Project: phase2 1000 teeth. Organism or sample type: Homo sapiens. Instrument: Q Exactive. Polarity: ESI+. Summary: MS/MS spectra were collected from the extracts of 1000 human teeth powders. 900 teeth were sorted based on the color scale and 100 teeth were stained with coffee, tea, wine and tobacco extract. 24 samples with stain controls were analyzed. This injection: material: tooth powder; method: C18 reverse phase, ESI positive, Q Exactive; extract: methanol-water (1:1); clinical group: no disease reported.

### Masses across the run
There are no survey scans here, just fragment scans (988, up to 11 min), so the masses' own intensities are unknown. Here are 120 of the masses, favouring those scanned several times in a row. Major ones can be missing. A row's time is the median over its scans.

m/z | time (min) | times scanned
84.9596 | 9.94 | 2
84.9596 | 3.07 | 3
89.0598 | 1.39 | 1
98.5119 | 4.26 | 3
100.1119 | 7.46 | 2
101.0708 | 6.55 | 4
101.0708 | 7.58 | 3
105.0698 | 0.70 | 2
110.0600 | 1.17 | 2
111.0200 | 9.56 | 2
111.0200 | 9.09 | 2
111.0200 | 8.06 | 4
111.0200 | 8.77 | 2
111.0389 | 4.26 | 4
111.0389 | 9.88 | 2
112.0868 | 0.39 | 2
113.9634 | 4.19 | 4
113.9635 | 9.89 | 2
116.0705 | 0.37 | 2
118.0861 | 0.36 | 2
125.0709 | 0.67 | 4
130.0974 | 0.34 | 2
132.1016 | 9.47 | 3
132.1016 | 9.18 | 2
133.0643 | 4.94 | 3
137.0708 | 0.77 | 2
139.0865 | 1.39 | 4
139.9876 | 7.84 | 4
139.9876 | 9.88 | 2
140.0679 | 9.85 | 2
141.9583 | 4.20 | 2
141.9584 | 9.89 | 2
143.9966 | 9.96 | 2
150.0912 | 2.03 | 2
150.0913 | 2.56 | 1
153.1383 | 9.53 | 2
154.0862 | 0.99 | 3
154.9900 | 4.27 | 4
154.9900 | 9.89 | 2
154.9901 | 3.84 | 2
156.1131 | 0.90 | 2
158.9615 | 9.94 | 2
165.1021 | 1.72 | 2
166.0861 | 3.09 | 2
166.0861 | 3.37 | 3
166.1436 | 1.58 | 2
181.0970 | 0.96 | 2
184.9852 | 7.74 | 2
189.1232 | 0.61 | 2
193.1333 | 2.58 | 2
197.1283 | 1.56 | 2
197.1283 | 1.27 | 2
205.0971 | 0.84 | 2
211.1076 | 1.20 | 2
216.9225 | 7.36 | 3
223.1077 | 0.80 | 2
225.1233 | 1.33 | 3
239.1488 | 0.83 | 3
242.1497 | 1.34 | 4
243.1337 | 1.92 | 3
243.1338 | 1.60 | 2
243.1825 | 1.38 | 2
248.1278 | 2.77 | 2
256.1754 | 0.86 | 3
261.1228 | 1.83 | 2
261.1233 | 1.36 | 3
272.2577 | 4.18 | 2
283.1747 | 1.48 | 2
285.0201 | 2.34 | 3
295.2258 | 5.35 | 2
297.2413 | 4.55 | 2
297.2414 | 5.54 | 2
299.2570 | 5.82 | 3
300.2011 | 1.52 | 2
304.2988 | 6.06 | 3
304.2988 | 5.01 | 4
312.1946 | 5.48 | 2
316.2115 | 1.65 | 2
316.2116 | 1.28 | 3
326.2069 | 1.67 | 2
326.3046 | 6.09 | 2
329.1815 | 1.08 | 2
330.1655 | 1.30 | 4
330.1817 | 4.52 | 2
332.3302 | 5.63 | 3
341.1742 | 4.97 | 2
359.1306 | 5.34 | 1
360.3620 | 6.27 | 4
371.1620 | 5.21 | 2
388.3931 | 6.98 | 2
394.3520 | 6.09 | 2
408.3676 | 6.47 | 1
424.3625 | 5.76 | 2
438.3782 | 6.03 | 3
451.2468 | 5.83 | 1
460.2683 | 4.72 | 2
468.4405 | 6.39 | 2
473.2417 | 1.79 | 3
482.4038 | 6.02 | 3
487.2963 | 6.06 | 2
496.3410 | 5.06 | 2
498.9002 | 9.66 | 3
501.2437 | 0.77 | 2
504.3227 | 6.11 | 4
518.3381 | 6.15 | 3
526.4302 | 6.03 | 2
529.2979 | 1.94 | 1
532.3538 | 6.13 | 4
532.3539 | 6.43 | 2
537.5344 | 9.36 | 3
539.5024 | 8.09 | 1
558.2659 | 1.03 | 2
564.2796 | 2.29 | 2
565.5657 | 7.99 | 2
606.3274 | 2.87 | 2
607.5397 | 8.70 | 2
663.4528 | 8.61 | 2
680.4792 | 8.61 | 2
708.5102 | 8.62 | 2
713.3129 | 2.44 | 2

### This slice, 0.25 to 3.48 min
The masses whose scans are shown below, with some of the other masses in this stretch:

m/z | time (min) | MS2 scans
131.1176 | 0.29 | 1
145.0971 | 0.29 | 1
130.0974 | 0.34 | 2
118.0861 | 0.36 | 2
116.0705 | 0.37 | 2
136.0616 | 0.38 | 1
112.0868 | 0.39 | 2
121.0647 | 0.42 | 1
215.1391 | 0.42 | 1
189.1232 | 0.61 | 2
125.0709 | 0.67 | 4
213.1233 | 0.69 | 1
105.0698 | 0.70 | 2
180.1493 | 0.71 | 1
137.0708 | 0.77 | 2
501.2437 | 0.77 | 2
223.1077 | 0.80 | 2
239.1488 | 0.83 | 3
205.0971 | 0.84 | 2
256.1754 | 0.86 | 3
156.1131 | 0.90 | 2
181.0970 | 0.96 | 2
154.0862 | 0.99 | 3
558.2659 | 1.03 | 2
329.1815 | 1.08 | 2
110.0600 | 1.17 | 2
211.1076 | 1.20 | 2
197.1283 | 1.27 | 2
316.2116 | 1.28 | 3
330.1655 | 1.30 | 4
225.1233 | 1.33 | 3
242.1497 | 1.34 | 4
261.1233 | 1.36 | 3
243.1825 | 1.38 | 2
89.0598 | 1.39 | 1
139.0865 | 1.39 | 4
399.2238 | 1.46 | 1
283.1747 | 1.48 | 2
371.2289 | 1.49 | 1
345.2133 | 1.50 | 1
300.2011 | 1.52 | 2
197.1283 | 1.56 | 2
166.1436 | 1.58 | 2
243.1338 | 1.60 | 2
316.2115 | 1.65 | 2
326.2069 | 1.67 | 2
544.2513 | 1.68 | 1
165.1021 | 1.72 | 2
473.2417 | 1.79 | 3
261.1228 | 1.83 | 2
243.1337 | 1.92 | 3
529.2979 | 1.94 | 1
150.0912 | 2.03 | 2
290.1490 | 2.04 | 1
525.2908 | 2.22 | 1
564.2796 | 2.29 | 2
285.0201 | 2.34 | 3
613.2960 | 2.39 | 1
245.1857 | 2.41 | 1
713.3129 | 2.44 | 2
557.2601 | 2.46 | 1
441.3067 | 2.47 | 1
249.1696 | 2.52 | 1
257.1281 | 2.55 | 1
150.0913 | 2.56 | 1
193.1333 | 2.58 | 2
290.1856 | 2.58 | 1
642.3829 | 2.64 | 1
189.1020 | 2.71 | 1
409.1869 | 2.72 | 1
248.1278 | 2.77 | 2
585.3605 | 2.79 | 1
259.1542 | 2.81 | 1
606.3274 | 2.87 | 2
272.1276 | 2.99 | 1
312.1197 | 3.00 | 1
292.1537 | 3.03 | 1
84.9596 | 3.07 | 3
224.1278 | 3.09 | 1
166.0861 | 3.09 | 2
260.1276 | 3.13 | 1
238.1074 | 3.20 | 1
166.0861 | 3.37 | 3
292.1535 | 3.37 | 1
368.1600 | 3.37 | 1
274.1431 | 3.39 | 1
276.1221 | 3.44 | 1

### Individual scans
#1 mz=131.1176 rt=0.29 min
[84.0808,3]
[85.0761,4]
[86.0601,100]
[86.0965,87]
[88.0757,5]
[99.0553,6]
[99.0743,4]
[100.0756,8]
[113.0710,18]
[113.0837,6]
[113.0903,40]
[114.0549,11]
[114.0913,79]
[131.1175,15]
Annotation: Ion C6H15N2O+, likely [M+H]+ of C6H14N2O; structure open.
Peaks:
- 85.0761 = C4H9N2+ (C2H6O lost)
- 86.0601 = C4H8NO+ (C2H7N lost)
- 86.0965 = C5H12N+ (CH3NO lost)
- 88.0757 = C4H10NO+ (C2H5N lost)
- 100.0756 = C5H10NO+ (CH5N lost)
- 114.0913 = C6H12NO+ (NH3 lost)
- 131.1175 = precursor

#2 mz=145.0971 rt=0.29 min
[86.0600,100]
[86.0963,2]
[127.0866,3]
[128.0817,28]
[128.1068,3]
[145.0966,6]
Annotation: Ion C6H13N2O2+, likely [M+H]+ of C6H12N2O2; structure open.
Peaks:
- 86.0600 = C4H8NO+ (C2H5NO lost)
- 145.0966 = precursor

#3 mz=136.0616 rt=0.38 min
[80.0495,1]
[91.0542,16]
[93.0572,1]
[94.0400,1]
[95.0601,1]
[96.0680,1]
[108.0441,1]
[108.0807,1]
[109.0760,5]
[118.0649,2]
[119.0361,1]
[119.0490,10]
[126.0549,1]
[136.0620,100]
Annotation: Best ion formula, uncertain: C5H6N5+.

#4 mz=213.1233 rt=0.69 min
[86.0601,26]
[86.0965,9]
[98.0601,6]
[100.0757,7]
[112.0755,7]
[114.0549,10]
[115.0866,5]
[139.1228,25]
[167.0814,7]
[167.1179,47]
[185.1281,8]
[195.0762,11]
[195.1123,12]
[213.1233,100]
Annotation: Ion C10H17N2O3+, likely [M+H]+ of C10H16N2O3; structure open. Likely class: Carboxylic acids and derivatives.
Peaks:
- 86.0601 = C4H8NO+
- 86.0965 = C5H12N+
- 98.0601 = C5H8NO+
- 100.0757 = C5H10NO+
- 112.0755 = C6H10NO+
- 114.0549 = C5H8NO2+ (C5H9NO lost)
- 115.0866 = C5H11N2O+ (C5H6O2 lost)
- 139.1228 = C8H15N2+ (C2H2O3 lost)
- 167.0814 = C8H11N2O2+ (C2H6O lost)
- 167.1179 = C9H15N2O+ (CH2O2 lost)
- 185.1281 = C9H17N2O2+ (CO lost)
- 195.1123 = C10H15N2O2+ (H2O lost)
- 213.1233 = precursor
Possible structures for C10H16N2O3 [M+H]+ (probability):
- 21% staphyloamide B, CC(C)C1NC(=O)C2(O)CCCN2C1=O
- 4% CC(C)C1NC(=O)C2C(O)CCN2C1=O
- 4% CC(C)C1N=C(O)C2CCC(O)N2C1=O (in silico)
- 71% none of these

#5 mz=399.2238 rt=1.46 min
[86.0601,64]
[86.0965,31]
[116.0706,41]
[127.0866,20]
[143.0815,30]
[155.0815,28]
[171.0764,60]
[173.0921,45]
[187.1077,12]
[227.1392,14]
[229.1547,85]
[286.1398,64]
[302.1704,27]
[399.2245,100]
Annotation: Ion C18H31N4O6+, likely [M+H]+ of C18H30N4O6; structure open.
Peaks:
- 86.0601 = C4H8NO+
- 86.0965 = C5H12N+
- 116.0706 = C5H10NO2+
- 127.0866 = C6H11N2O+
- 143.0815 = C6H11N2O2+
- 155.0815 = C7H11N2O2+
- 171.0764 = C7H11N2O3+
- 173.0921 = C7H13N2O3+
- 187.1077 = C8H15N2O3+
- 227.1392 = C11H19N2O3+
- 229.1547 = C11H21N2O3+
- 286.1398 = C12H20N3O5+
- 302.1704 = C13H24N3O5+ (C5H7NO lost)
- 399.2245 = precursor

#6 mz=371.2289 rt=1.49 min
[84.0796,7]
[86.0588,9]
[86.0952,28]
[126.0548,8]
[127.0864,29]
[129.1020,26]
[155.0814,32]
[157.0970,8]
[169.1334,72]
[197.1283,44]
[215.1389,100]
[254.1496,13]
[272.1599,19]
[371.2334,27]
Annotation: Ion C17H31N4O5+, likely [M+H]+ of C17H30N4O5; structure open.
Peaks:
- 126.0548 = C6H8NO2+
- 127.0864 = C6H11N2O+
- 129.1020 = C6H13N2O+
- 155.0814 = C7H11N2O2+
- 157.0970 = C7H13N2O2+
- 169.1334 = C9H17N2O+
- 197.1283 = C10H17N2O2+
- 215.1389 = C10H19N2O3+
- 254.1496 = C12H20N3O3+
- 272.1599 = C12H22N3O4+ (C5H9NO lost)

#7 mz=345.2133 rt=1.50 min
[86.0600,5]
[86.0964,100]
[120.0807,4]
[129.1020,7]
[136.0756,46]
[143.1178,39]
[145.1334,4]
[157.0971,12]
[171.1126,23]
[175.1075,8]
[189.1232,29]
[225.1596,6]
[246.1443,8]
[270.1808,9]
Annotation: Ion C15H29N4O5+, likely [M+H]+ of C15H28N4O5; structure open.
Peaks:
- 86.0600 = C4H8NO+
- 86.0964 = C5H12N+
- 120.0807 = C8H10N+
- 129.1020 = C6H13N2O+
- 136.0756 = C8H10NO+
- 143.1178 = C7H15N2O+
- 145.1334 = C7H17N2O+
- 157.0971 = C7H13N2O2+
- 171.1126 = C8H15N2O2+
- 175.1075 = C7H15N2O3+
- 189.1232 = C8H17N2O3+
- 225.1596 = C12H21N2O2+
- 246.1443 = C10H20N3O4+ (C5H9NO lost)
- 270.1808 = C13H24N3O3+ (C2H5NO2 lost)

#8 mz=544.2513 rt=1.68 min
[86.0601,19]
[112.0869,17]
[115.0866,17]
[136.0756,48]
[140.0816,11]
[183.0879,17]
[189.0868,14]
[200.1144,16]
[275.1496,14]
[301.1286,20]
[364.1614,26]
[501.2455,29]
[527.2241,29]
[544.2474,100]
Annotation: Neutral losses: NH3 to 527.2241, HNCO to 501.2455. Fragments with one fitting formula: 140.0816 C6H10N3O+, 136.0756 C8H10NO+, 115.0866 C5H11N2O+, 112.0869 C5H10N3+, 86.0601 C4H8NO+. Ranked ion formulas (unconfirmed): C22H35FN7O8+, score 0.35; C21H42N3O11S+, score 0.13; C24H38N3O11+, score 0.12.

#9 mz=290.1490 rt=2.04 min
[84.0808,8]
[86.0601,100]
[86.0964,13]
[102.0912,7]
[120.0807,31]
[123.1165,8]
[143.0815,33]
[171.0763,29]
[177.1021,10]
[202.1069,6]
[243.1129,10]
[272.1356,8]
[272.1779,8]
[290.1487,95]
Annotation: Ion formula C15H20N3O3+; adduct and structure open. Likely class: Carboxylic acids and derivatives.
Peaks:
- 84.0808 = C5H10N+
- 86.0601 = C4H8NO+
- 86.0964 = C5H12N+
- 102.0912 = C5H12NO+
- 120.0807 = C8H10N+
- 123.1165 = C9H15+
- 143.0815 = C6H11N2O2+
- 171.0763 = C7H11N2O3+
- 177.1021 = C10H13N2O+
- 243.1129 = C14H15N2O2+ (CH5NO lost)
- 290.1487 = precursor

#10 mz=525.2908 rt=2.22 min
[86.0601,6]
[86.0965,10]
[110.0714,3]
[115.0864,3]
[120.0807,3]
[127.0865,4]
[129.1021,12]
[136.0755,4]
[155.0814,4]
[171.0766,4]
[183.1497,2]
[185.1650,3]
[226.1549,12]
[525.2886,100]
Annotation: Fragments with one fitting formula: 155.0814 C7H11N2O2+, 136.0755 C8H10NO+, 129.1021 C6H13N2O+, 127.0865 C6H11N2O+, 120.0807 C8H10N+, 115.0864 C5H11N2O+, 86.0965 C5H12N+, 86.0601 C4H8NO+. Ranked ion formulas (unconfirmed): C25H41N4O8+, score 0.12.

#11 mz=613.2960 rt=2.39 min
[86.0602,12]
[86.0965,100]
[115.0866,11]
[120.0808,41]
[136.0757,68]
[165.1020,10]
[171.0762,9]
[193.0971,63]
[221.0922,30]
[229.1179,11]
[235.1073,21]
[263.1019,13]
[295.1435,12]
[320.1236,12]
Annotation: Ion C30H41N6O8+, likely [M+H]+ of C30H40N6O8; structure open. Likely class: Polypeptides.
Peaks:
- 86.0602 = C4H8NO+
- 86.0965 = C5H12N+
- 115.0866 = C5H11N2O+
- 120.0808 = C8H10N+
- 136.0757 = C8H10NO+
- 165.1020 = C9H13N2O+
- 171.0762 = C7H11N2O3+
- 193.0971 = C10H13N2O2+
- 221.0922 = C11H13N2O3+
- 229.1179 = C10H17N2O4+
- 235.1073 = C12H15N2O3+
- 263.1019 = C13H15N2O4+
- 295.1435 = C18H19N2O2+
- 320.1236 = C15H18N3O5+

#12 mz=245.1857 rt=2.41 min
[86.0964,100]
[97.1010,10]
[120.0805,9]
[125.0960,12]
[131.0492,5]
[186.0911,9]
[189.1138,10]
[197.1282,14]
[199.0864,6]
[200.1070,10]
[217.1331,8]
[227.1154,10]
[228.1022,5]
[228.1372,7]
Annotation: Ion C12H25N2O3+, likely [M+H]+ of C12H24N2O3; structure open.
Peaks:
- 86.0964 = C5H12N+
- 97.1010 = C7H13+
- 120.0805 = C8H10N+
- 125.0960 = C8H13O+
- 131.0492 = C9H7O+
- 197.1282 = C10H17N2O2+
Possible structures for C12H24N2O3 [M+H]+ (probability):
- 17% Leucylleucine, CC(C)CC(N)C(=O)NC(CC(C)C)C(=O)O
- 6% H-Leu-Ile-OH, CCC(C)C(NC(=O)C(N)CC(C)C)C(=O)O
- 3% Isoleucylisoleucine, CCC(C)C(N)C(=O)NC(C(=O)O)C(C)CC
- 74% none of these

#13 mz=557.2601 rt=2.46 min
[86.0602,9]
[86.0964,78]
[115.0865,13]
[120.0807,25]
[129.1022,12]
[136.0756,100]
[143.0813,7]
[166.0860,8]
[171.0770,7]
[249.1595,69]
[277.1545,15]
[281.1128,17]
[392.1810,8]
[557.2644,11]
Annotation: Ion C28H37N4O8+, likely [M+H]+ of C28H36N4O8; structure open.
Peaks:
- 86.0602 = C4H8NO+
- 86.0964 = C5H12N+
- 115.0865 = C5H11N2O+
- 120.0807 = C8H10N+
- 129.1022 = C6H13N2O+
- 136.0756 = C8H10NO+
- 143.0813 = C6H11N2O2+
- 166.0860 = C9H12NO2+
- 171.0770 = C7H11N2O3+
- 249.1595 = C14H21N2O2+
- 277.1545 = C15H21N2O3+
- 281.1128 = C13H17N2O5+
- 392.1810 = C19H26N3O6+
- 557.2644 = precursor
Possible structures for C28H36N4O8 [M+H]+ (probability):
- 13% CC(C)CC(NC(=O)C(N)Cc1ccc(O)cc1)C(=O)NC(CC(=O)O)C(=O)NC(Cc1ccccc1)C(=O)O (in silico)
- 3% CCC(C)C(NC(=O)C(N)Cc1ccc(O)cc1)C(=O)NC(CC(=O)O)C(=O)NC(Cc1ccccc1)C(=O)O (in silico)
- 84% none of these

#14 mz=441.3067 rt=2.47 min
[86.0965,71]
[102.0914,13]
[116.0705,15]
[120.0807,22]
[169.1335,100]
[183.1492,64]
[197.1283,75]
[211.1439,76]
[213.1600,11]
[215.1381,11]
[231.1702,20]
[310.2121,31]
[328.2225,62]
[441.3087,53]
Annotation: Ion C22H41N4O5+, likely [M+H]+ of C22H40N4O5; structure open.
Peaks:
- 86.0965 = C5H12N+
- 102.0914 = C5H12NO+
- 116.0705 = C5H10NO2+
- 120.0807 = C8H10N+
- 169.1335 = C9H17N2O+
- 183.1492 = C10H19N2O+
- 197.1283 = C10H17N2O2+
- 211.1439 = C11H19N2O2+
- 213.1600 = C11H21N2O2+
- 215.1381 = C10H19N2O3+
- 231.1702 = C11H23N2O3+
- 310.2121 = C16H28N3O3+
- 328.2225 = C16H30N3O4+
- 441.3087 = precursor

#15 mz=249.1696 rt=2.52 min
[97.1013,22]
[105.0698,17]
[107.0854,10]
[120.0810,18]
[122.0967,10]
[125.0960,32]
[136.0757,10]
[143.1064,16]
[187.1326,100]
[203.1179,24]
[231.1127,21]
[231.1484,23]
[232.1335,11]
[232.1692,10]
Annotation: Fragments with one fitting formula: 136.0757 C8H10NO+, 122.0967 C8H12N+, 120.0810 C8H10N+, 97.1013 C7H13+. Ranked ion formulas (unconfirmed): C12H25O5+, score 0.13.

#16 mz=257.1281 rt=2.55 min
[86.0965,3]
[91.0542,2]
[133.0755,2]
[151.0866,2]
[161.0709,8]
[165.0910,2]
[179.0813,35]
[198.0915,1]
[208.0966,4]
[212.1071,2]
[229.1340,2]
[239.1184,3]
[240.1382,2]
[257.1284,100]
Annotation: Ion formula C15H17N2O2+; adduct and structure open.
Peaks:
- 86.0965 = C5H12N+
- 91.0542 = C7H7+
- 133.0755 = C8H9N2+
- 151.0866 = C8H11N2O+
- 161.0709 = C9H9N2O+ (C6H8O lost)
- 165.0910 = C10H13O2+ (C5H4N2 lost)
- 179.0813 = C9H11N2O2+ (C6H6 lost)
- 198.0915 = C13H12NO+ (C2H5NO lost)
- 212.1071 = C14H14NO+ (CH3NO lost)
- 229.1340 = C14H17N2O+ (CO lost)
- 239.1184 = C15H15N2O+ (H2O lost)
- 257.1284 = precursor

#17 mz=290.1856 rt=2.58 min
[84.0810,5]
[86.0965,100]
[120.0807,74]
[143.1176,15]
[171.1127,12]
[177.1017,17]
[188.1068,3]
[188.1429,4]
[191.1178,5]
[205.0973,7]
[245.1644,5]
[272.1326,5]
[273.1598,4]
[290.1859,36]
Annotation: Level 4: C16H24N3O2+.
Peaks:
- 84.0810 = C5H10N+
- 86.0965 = C5H12N+
- 120.0807 = C8H10N+
- 143.1176 = C7H15N2O+
- 171.1127 = C8H15N2O2+
- 177.1017 = C10H13N2O+
- 188.1429 = C13H18N+
- 191.1178 = C11H15N2O+ (C5H9NO lost)
- 205.0973 = C11H13N2O2+ (C5H11N lost)
- 245.1644 = C15H21N2O+ (CH3NO lost)
- 290.1859 = precursor

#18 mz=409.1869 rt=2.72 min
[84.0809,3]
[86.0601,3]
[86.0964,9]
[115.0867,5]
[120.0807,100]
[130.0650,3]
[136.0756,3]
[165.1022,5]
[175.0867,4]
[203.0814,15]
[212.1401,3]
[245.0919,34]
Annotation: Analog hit: H-phe-trp-oh | NC(Cc1ccccc1)C(=O)NC(Cc1c[nH]c2ccccc12)C(=O)O | [M+H]+ | delta +57.0215 | +C2H3NO. Ion C22H25N4O4+, neutral C22H24N4O4. The link is tentative.
Peaks:
- 84.0809 = C5H10N+
- 86.0964 = C5H12N+
- 120.0807 = C8H10N+
- 130.0650 = C9H8N+
- 175.0867 = C10H11N2O+
- 203.0814 = C11H11N2O2+
- 245.0919 = C13H13N2O3+

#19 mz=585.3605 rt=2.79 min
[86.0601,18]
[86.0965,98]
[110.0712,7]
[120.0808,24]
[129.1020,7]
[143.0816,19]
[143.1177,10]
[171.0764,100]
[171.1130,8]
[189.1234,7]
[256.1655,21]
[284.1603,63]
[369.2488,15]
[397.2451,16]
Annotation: Ion C27H49N6O8+, likely [M+H]+ of C27H48N6O8; structure open.
Peaks:
- 86.0601 = C4H8NO+
- 86.0965 = C5H12N+
- 110.0712 = C5H8N3+
- 120.0808 = C8H10N+
- 129.1020 = C6H13N2O+
- 143.0816 = C6H11N2O2+
- 143.1177 = C7H15N2O+
- 171.0764 = C7H11N2O3+
- 171.1130 = C8H15N2O2+
- 189.1234 = C8H17N2O3+
- 256.1655 = C12H22N3O3+
- 284.1603 = C13H22N3O4+
- 397.2451 = C19H33N4O5+

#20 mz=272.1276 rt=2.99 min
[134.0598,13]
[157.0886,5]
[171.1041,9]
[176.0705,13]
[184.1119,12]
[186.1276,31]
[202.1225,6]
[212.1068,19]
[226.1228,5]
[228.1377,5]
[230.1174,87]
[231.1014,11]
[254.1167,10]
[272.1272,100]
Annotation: Ion C16H18NO3+, likely [M+H]+ of C16H17NO3; structure open.
Peaks:
- 134.0598 = C8H8NO+
- 171.1041 = C12H13N+•
- 176.0705 = C10H10NO2+ (C6H8O lost)
- 184.1119 = C13H14N+ (C3H4O3 lost)
- 186.1276 = C13H16N+ (C3H2O3 lost)
- 202.1225 = C13H16NO+ (C3H2O2 lost)
- 212.1068 = C14H14NO+ (C2H4O2 lost)
- 226.1228 = C15H16NO+ (CH2O2 lost)
- 228.1377 = C15H18NO+ (CO2 lost)
- 230.1174 = C14H16NO2+ (C2H2O lost)
- 231.1014 = C14H15O3+ (C2H3N lost)
- 254.1167 = C16H16NO2+ (H2O lost)
- 272.1272 = precursor

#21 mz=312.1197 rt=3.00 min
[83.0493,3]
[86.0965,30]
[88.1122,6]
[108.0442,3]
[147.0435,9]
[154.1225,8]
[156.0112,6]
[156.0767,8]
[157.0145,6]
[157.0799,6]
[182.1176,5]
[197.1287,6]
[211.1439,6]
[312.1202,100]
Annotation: Best ion formula, uncertain: C16H19NNaO4+. Another ion of the same compound would help confirm this.
Peaks:
- 83.0493 = C5H7O+
- 86.0965 = C5H12N+
- 88.1122 = C5H14N+
- 108.0442 = C6H6NO+
- 147.0435 = C9H7O2+
- 154.1225 = C9H16NO+
- 182.1176 = C10H16NO2+
- 312.1202 = precursor

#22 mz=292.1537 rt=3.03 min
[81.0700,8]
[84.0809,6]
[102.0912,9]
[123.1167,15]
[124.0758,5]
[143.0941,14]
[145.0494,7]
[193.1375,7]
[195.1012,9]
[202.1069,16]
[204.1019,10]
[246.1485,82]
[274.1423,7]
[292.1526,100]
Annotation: Ion C16H22NO4+, likely [M+H]+ of C16H21NO4; structure open.
Peaks:
- 81.0700 = C6H9+
- 84.0809 = C5H10N+
- 102.0912 = C5H12NO+
- 123.1167 = C9H15+
- 124.0758 = C7H10NO+
- 145.0494 = C6H9O4+
- 195.1012 = C11H15O3+ (C5H7NO lost)
- 202.1069 = C9H16NO4+ (C7H6 lost)
- 204.1019 = C12H14NO2+ (C4H8O2 lost)
- 246.1485 = C15H20NO2+ (CH2O2 lost)
- 274.1423 = C16H20NO3+ (H2O lost)
- 292.1526 = precursor

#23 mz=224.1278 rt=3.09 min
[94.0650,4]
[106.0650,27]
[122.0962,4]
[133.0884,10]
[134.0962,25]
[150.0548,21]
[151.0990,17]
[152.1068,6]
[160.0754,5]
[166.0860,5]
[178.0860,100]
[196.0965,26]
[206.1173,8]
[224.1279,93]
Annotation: Ion formula C12H18NO3+; adduct and structure open. Likely class: Benzene and substituted derivatives.
Peaks:
- 94.0650 = C6H8N+
- 106.0650 = C7H8N+
- 134.0962 = C9H12N+ (C3H6O3 lost)
- 150.0548 = C8H8NO2+ (C4H10O lost)
- 151.0990 = C9H13NO+•
- 152.1068 = C9H14NO+ (C3H4O2 lost)
- 160.0754 = C10H10NO+
- 166.0860 = C9H12NO2+ (C3H6O lost)
- 178.0860 = C10H12NO2+ (C2H6O lost)
- 196.0965 = C10H14NO3+ (C2H4 lost)
- 206.1173 = C12H16NO2+ (H2O lost)
- 224.1279 = precursor

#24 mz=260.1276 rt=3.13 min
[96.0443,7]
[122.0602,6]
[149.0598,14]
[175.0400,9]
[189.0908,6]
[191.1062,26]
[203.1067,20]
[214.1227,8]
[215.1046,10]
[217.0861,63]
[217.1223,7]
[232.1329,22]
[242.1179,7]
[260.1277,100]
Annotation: Ion formula C15H18NO3+; adduct and structure open.
Peaks:
- 96.0443 = C5H6NO+
- 122.0602 = C7H8NO+
- 149.0598 = C9H9O2+
- 189.0908 = C12H13O2+ (C3H5NO lost)
- 191.1062 = C12H15O2+ (C3H3NO lost)
- 203.1067 = C13H15O2+ (C2H3NO lost)
- 214.1227 = C14H16NO+ (CH2O2 lost)
- 217.0861 = C13H13O3+ (C2H5N lost)
- 217.1223 = C14H17O2+ (HNCO lost)
- 232.1329 = C14H18NO2+ (CO lost)
- 242.1179 = C15H16NO2+ (H2O lost)
- 260.1277 = precursor

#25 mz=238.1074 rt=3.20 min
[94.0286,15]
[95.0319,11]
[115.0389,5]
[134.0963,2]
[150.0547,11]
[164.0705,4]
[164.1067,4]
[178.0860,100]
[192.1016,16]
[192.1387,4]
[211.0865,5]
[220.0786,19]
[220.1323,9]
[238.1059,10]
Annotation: Ion C12H16NO4+, likely [M+H]+ of C12H15NO4; structure open.
Peaks:
- 94.0286 = C5H4NO+
- 115.0389 = C5H7O3+
- 150.0547 = C8H8NO2+ (C4H8O2 lost)
- 164.0705 = C9H10NO2+ (C3H6O2 lost)
- 164.1067 = C10H14NO+ (C2H2O3 lost)
- 178.0860 = C10H12NO2+ (C2H4O2 lost)
- 192.1016 = C11H14NO2+ (CH2O2 lost)
- 238.1059 = precursor

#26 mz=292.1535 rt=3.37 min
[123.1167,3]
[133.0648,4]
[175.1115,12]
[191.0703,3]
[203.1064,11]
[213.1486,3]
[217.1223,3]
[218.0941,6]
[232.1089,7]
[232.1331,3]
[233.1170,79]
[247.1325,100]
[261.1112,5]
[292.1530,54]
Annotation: Best ion formula, uncertain: C16H22NO4+.
Peaks:
- 133.0648 = C9H9O+
- 175.1115 = C12H15O+
- 203.1064 = C13H15O2+ (C3H7NO2 lost)
- 233.1170 = C14H17O3+ (C2H5NO lost)
- 247.1325 = C15H19O3+ (CH3NO lost)
- 261.1112 = C15H17O4+ (CH5N lost)
- 292.1530 = precursor

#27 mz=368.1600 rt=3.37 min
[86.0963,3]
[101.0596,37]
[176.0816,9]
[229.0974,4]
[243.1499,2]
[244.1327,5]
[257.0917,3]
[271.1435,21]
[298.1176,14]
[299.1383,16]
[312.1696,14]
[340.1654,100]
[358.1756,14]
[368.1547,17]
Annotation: Best ion formula, uncertain: C20H22N3O4+.
Peaks:
- 101.0596 = C5H9O2+
- 176.0816 = C9H10N3O+
- 244.1327 = C15H18NO2+
- 271.1435 = C16H19N2O2+ (C4H3NO2 lost)
- 298.1176 = C16H16N3O3+ (C4H6O lost)
- 299.1383 = C17H19N2O3+ (C3H3NO lost)
- 312.1696 = C18H22N3O2+ (C2O2 lost)
- 340.1654 = C19H22N3O3+ (CO lost)

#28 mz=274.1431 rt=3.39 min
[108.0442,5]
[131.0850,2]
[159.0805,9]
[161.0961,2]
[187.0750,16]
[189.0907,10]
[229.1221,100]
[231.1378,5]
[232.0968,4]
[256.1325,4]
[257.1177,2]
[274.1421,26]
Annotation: Ion formula C16H20NO3+; adduct and structure open.
Peaks:
- 108.0442 = C6H6NO+
- 159.0805 = C11H11O+
- 187.0750 = C12H11O2+ (C4H9NO lost)
- 189.0907 = C12H13O2+ (C4H7NO lost)
- 229.1221 = C15H17O2+ (CH3NO lost)
- 231.1378 = C15H19O2+ (HNCO lost)
- 232.0968 = C13H14NO3+ (C3H6 lost)
- 274.1421 = precursor

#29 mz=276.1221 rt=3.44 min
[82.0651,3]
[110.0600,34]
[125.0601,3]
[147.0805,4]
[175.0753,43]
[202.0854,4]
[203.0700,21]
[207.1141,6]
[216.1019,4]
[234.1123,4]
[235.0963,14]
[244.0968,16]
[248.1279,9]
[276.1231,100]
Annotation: Ion formula C15H18NO4+; adduct and structure open.
Peaks:
- 82.0651 = C5H8N+
- 110.0600 = C6H8NO+
- 125.0601 = C7H9O2+
- 147.0805 = C10H11O+
- 175.0753 = C11H11O2+
- 202.0854 = C12H12NO2+ (C3H6O2 lost)
- 203.0700 = C12H11O3+ (C3H7NO lost)
- 216.1019 = C13H14NO2+ (C2H4O2 lost)
- 234.1123 = C13H16NO3+ (C2H2O lost)
- 235.0963 = C13H15O4+ (C2H3N lost)
- 244.0968 = C14H14NO3+ (CH4O lost)
- 248.1279 = C14H18NO3+ (CO lost)
- 276.1231 = precursor

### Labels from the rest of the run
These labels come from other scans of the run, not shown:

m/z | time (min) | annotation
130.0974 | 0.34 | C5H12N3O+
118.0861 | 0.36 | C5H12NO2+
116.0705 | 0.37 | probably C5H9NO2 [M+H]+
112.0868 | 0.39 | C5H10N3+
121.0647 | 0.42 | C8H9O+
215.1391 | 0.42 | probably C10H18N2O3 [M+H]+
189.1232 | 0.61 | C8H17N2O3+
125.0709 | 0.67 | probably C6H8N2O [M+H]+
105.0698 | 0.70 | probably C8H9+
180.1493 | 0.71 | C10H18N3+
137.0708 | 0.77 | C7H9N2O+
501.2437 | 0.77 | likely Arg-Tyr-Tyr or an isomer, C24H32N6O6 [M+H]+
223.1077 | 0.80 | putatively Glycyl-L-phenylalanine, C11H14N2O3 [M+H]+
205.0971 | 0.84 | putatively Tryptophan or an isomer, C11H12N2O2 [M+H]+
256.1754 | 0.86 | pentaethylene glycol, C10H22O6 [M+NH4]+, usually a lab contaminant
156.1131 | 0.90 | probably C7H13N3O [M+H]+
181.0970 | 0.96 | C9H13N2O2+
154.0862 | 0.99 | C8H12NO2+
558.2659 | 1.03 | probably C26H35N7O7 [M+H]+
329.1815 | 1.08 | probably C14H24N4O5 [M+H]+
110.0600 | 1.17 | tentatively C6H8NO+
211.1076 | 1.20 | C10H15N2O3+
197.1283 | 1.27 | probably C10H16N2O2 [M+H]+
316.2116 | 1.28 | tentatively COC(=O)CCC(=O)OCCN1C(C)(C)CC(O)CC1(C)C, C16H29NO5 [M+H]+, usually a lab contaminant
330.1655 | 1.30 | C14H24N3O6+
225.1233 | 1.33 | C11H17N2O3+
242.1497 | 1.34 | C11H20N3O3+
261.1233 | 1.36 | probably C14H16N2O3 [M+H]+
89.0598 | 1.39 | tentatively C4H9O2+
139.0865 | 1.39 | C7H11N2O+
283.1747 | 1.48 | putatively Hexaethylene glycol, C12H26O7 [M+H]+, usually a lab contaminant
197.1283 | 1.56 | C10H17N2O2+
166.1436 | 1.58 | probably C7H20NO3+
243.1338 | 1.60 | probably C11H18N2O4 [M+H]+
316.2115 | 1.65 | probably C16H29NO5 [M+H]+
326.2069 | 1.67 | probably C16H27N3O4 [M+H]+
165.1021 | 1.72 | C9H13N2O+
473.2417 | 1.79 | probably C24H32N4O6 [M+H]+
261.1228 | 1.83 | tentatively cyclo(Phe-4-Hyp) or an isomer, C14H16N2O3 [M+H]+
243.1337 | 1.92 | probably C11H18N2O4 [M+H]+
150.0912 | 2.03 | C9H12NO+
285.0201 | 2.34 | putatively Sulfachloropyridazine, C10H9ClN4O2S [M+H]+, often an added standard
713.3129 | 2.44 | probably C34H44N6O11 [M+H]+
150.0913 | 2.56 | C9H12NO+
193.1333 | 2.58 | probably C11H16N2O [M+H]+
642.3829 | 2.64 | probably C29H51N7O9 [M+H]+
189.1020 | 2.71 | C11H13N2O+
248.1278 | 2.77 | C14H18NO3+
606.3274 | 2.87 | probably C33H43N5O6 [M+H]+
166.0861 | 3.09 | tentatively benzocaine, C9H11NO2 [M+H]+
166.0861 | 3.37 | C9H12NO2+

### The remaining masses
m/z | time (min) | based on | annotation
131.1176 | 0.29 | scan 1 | probably C6H14N2O [M+H]+
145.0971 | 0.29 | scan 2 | probably C6H12N2O2 [M+H]+
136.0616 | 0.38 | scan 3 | tentatively C5H6N5+
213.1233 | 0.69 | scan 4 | probably C10H16N2O3 [M+H]+
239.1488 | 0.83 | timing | probably [M+H]+ of the molecule that gives 256.1754 (pentaethylene glycol), usually a lab contaminant
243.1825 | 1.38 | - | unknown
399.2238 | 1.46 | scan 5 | probably C18H30N4O6 [M+H]+
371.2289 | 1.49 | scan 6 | probably C17H30N4O5 [M+H]+
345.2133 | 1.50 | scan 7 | probably C15H28N4O5 [M+H]+
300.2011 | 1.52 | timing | probably [M+NH4]+ of the molecule that gives 283.1747 (putatively Hexaethylene glycol), usually a lab contaminant
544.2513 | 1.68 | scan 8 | unknown
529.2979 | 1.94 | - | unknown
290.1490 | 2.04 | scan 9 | C15H20N3O3+
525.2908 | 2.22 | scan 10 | unknown
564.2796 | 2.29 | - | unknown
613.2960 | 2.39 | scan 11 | probably C30H40N6O8 [M+H]+
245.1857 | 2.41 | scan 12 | probably C12H24N2O3 [M+H]+
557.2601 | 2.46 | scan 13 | probably C28H36N4O8 [M+H]+
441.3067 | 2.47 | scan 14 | probably C22H40N4O5 [M+H]+
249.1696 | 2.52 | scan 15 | unknown
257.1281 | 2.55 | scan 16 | C15H17N2O2+
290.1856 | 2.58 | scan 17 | C16H24N3O2+
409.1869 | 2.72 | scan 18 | probably C22H24N4O4 [M+H]+
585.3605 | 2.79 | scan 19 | probably C27H48N6O8 [M+H]+
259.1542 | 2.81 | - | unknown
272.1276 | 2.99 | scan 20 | probably C16H17NO3 [M+H]+
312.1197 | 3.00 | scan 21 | tentatively C16H19NNaO4+
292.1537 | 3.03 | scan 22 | probably C16H21NO4 [M+H]+
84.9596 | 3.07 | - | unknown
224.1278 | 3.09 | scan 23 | C12H18NO3+
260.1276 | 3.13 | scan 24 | C15H18NO3+
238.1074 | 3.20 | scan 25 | probably C12H15NO4 [M+H]+
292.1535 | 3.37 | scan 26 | tentatively C16H22NO4+
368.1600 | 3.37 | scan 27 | tentatively C20H22N3O4+
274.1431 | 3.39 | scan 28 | C16H20NO3+
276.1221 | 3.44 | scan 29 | C15H18NO4+

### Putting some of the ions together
- At 0.86 min, 2 masses probably come from one molecule, pentaethylene glycol (C10H22O6), usually a lab contaminant: 256.1754 [M+NH4]+ and 239.1488 [M+H]+.
- At 1.48 min, 2 masses probably come from one molecule, putatively Hexaethylene glycol (C12H26O7), usually a lab contaminant: 283.1747 [M+H]+ and 300.2011 [M+NH4]+.